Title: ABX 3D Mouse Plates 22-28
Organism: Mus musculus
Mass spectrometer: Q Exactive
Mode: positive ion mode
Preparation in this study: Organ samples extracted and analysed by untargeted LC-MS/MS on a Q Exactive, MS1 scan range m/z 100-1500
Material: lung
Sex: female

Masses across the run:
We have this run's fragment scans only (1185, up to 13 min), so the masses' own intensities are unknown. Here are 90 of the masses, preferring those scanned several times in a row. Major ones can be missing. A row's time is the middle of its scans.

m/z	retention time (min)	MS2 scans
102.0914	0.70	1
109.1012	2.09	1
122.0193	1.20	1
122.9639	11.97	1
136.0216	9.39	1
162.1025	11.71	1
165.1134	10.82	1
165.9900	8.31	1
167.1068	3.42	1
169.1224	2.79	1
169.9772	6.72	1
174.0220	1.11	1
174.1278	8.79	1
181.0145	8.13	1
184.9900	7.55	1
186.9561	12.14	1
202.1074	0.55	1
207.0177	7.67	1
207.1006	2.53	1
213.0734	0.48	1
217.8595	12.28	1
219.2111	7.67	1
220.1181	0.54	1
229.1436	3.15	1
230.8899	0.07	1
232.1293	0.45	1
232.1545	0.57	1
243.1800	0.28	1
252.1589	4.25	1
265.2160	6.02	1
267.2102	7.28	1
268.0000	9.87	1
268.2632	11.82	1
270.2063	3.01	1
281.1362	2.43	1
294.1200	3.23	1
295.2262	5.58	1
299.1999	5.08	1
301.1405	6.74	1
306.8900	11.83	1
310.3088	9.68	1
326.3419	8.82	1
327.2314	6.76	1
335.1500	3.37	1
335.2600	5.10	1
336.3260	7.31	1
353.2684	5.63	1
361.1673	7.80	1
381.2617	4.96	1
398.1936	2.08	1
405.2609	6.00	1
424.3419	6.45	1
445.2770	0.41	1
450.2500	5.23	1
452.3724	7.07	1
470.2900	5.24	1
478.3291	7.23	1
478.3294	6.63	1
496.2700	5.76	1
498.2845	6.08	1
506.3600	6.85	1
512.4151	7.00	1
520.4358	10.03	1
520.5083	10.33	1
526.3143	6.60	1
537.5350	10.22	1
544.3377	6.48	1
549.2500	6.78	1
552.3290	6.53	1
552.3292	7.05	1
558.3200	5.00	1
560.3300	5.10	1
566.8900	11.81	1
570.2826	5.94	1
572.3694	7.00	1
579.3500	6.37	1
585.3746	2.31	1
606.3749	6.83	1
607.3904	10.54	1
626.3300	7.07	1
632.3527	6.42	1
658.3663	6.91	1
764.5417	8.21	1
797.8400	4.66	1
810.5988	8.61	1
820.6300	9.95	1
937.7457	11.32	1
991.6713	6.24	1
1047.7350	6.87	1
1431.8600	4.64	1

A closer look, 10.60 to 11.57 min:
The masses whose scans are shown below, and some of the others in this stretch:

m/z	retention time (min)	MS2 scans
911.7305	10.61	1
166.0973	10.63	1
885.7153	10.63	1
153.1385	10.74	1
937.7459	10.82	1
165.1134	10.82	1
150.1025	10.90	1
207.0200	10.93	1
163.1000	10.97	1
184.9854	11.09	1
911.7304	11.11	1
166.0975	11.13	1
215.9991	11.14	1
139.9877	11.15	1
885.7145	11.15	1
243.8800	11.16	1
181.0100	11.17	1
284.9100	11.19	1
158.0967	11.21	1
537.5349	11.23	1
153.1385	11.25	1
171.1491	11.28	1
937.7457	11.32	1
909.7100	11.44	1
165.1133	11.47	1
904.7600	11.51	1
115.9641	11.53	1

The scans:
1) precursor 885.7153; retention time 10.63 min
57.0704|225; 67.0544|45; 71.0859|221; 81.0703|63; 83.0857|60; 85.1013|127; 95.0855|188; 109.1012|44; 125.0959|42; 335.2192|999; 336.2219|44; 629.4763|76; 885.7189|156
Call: Ion formula probably C53H98NaO8+.
Peak formulas, by exact mass: 57.0704 C4H9+ | 67.0544 C5H7+ | 71.0859 C5H11+ | 81.0703 C6H9+ | 83.0857 C6H11+ | 85.1013 C6H13+ | 95.0855 C7H11+ | 109.1012 C8H13+ | 125.0959 C8H13O+ | 335.2192 C18H32NaO4+ | 629.4763 C37H66NaO6+ | 885.7189 C53H98NaO8+ precursor

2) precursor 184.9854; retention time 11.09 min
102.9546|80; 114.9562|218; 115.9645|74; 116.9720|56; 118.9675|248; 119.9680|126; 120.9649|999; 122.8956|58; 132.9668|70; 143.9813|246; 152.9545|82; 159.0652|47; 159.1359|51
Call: Reads as inorganic or metal-containing ion. Estimated probability 0.80.

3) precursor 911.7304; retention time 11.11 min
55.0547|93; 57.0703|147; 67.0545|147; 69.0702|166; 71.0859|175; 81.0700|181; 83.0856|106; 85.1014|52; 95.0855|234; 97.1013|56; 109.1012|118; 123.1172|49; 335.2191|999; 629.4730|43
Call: Ion formula probably C55H100NaO8+. Another ion of the same compound would help confirm this. Estimated probability 0.82.
Peak formulas, by exact mass: 55.0547 C4H7+ | 57.0703 C4H9+ | 67.0545 C5H7+ | 69.0702 C5H9+ | 71.0859 C5H11+ | 81.0700 C6H9+ | 83.0856 C6H11+ | 85.1014 C6H13+ | 95.0855 C7H11+ | 97.1013 C7H13+ | 109.1012 C8H13+ | 123.1172 C9H15+ | 335.2191 C18H32NaO4+ | 629.4730 C37H66NaO6+

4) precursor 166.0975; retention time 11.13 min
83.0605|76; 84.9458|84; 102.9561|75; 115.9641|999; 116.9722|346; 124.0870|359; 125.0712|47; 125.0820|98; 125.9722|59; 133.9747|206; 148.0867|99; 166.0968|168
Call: Ion formula C8H12N3O+; adduct and structure open. A better scan would help confirm this. Much of the strong signal is not assigned to this ion.

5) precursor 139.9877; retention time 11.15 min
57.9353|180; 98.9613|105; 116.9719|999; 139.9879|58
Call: Reads as inorganic or metal-containing ion. Estimated probability 0.80.

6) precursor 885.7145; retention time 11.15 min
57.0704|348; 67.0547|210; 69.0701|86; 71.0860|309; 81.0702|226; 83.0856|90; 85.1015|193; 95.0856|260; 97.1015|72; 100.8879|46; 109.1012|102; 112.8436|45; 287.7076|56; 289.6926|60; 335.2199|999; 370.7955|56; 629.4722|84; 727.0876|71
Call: Ion formula probably C53H98NaO8+. Another ion of the same compound would help confirm this. Estimated probability 0.78.
Peak formulas, by exact mass: 57.0704 C4H9+ | 67.0547 C5H7+ | 69.0701 C5H9+ | 71.0860 C5H11+ | 81.0702 C6H9+ | 83.0856 C6H11+ | 85.1015 C6H13+ | 95.0856 C7H11+ | 97.1015 C7H13+ | 109.1012 C8H13+ | 335.2199 C18H32NaO4+

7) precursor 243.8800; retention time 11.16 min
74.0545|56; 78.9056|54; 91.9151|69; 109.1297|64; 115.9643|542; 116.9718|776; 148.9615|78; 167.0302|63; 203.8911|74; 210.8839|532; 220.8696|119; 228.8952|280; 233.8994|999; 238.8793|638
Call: Reads as inorganic or metal-containing ion. Estimated probability 0.80.

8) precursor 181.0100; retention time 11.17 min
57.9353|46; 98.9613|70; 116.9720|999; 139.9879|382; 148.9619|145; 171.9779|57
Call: Reads as inorganic or metal-containing ion. Estimated probability 0.80.

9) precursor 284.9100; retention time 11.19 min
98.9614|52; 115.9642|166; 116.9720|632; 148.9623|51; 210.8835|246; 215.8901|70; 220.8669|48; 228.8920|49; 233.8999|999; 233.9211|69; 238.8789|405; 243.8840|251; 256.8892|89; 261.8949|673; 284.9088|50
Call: Reads as inorganic or metal-containing ion. Estimated probability 0.80.

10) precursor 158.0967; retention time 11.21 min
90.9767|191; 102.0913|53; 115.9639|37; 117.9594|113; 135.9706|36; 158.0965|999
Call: Reads as inorganic or metal-containing ion. A better scan would help confirm this. Estimated probability 0.77.

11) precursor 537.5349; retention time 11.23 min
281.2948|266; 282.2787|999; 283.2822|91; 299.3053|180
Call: Tentatively N-[2-(hexadecanoylamino)ethyl]hexadecanamide, CCCCCCCCCCCCCCCC(=O)NCCNC(=O)CCCCCCCCCCCCCCC or a related isomer (C34H68N2O2, [M+H]+). Estimated probability 0.68. Class: Fatty Acyls.
Peak formulas, by exact mass: 281.2948 C18H37N2+ | 282.2787 C18H36NO+ | 299.3053 C18H39N2O+

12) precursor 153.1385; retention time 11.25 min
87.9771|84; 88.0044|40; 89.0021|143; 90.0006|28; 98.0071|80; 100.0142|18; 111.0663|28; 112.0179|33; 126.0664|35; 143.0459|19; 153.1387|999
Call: Ion formula probably C9H17N2+. A better scan would help confirm this.

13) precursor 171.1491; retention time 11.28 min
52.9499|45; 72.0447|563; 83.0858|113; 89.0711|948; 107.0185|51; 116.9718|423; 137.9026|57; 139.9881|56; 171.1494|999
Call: Tentatively 3-Cyclohexyl-1,1-dimethylurea, CN(C)C(=O)NC1CCCCC1 (C9H18N2O, [M+H]+). Estimated probability 0.57.
Possible structures for C9H18N2O [M+H]+ (probability): 3-Cyclohexyl-1,1-dimethylurea, CN(C)C(=O)NC1CCCCC1 (0.57) | other (0.43)
Peak formulas, by exact mass: 72.0447 C3H6NO+ (C6H13N lost) | 83.0858 C6H11+ (C3H8N2O lost) | 89.0711 C3H9N2O+ (C6H10 lost) | 171.1494 C9H19N2O+ precursor

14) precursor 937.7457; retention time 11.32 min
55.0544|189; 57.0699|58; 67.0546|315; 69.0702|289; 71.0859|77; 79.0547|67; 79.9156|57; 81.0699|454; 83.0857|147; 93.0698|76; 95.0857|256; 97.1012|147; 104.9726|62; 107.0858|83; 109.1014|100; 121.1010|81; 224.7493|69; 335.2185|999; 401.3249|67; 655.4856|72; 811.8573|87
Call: Ion formula probably C57H102NaO8+.
Peak formulas, by exact mass: 55.0544 C4H7+ | 57.0699 C4H9+ | 67.0546 C5H7+ | 69.0702 C5H9+ | 71.0859 C5H11+ | 79.0547 C6H7+ | 81.0699 C6H9+ | 83.0857 C6H11+ | 93.0698 C7H9+ | 95.0857 C7H11+ | 97.1012 C7H13+ | 107.0858 C8H11+ | 109.1014 C8H13+ | 121.1010 C9H13+ | 335.2185 C18H32NaO4+ | 401.3249 C23H45O5+

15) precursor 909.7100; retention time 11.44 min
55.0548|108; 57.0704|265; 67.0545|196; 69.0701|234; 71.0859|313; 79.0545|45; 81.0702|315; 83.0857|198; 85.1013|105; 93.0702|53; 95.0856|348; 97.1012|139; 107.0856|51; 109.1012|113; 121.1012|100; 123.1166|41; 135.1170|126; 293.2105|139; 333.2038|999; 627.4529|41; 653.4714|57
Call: Ion formula probably C55H98NaO8+.
Peak formulas, by exact mass: 55.0548 C4H7+ | 57.0704 C4H9+ | 67.0545 C5H7+ | 69.0701 C5H9+ | 71.0859 C5H11+ | 79.0545 C6H7+ | 81.0702 C6H9+ | 83.0857 C6H11+ | 85.1013 C6H13+ | 93.0702 C7H9+ | 95.0856 C7H11+ | 97.1012 C7H13+ | 107.0856 C8H11+ | 109.1012 C8H13+ | 121.1012 C9H13+ | 123.1166 C9H15+ | 135.1170 C10H15+ | 293.2105 C18H29O3+ | 333.2038 C18H30NaO4+

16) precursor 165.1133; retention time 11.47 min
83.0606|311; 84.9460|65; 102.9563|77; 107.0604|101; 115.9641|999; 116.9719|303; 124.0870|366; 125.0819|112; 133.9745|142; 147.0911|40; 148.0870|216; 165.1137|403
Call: Ion formula C8H13N4+; adduct and structure open. A better scan would help confirm this.

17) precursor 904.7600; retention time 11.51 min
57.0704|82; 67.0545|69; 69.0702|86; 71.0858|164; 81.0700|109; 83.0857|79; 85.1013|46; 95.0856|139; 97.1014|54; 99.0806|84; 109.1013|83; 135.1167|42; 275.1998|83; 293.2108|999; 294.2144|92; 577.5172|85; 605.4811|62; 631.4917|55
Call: Ion formula probably C55H102NO8+.
Peak formulas, by exact mass: 57.0704 C4H9+ | 67.0545 C5H7+ | 69.0702 C5H9+ | 71.0858 C5H11+ | 81.0700 C6H9+ | 83.0857 C6H11+ | 85.1013 C6H13+ | 95.0856 C7H11+ | 97.1014 C7H13+ | 99.0806 C6H11O+ | 109.1013 C8H13+ | 135.1167 C10H15+ | 275.1998 C18H27O2+ | 293.2108 C18H29O3+ | 577.5172 C37H69O4+ | 631.4917 C39H67O6+

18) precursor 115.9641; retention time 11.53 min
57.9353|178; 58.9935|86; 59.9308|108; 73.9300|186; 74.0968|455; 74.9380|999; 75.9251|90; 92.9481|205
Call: Reads as inorganic or metal-containing ion. Estimated probability 0.80.

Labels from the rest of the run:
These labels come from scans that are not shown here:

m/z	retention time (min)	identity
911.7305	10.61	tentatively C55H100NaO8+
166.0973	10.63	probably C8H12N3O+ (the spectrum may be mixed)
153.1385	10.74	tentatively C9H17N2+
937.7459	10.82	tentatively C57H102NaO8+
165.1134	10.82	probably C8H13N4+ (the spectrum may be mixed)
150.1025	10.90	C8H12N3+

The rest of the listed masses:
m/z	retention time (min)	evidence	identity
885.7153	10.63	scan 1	tentatively C53H98NaO8+
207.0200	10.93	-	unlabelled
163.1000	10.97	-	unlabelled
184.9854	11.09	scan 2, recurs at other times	probably an inorganic or metal-containing ion (perhaps background, or a peak's tail)
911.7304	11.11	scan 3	tentatively C55H100NaO8+
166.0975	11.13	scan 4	probably C8H12N3O+ (the spectrum may be mixed)
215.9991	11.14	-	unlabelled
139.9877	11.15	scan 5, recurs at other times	probably an inorganic or metal-containing ion (perhaps background, or a peak's tail)
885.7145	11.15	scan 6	tentatively C53H98NaO8+
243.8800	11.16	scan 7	probably an inorganic or metal-containing ion
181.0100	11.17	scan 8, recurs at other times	probably an inorganic or metal-containing ion (perhaps background, or a peak's tail)
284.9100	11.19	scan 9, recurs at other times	probably an inorganic or metal-containing ion (perhaps background, or a peak's tail)
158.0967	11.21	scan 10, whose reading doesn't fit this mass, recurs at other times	unlabelled (perhaps background, or a peak's tail)
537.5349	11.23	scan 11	tentatively N-[2-(hexadecanoylamino)ethyl]hexadecanamide or an isomer, C34H68N2O2 [M+H]+, usually a lab contaminant
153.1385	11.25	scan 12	tentatively C9H17N2+
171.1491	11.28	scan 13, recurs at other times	tentatively 3-Cyclohexyl-1,1-dimethylurea, C9H18N2O [M+H]+ (perhaps background, or a peak's tail)
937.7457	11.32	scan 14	tentatively C57H102NaO8+
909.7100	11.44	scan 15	tentatively C55H98NaO8+
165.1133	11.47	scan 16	probably C8H13N4+
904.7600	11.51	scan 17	tentatively C55H102NO8+
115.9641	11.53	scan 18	probably an inorganic or metal-containing ion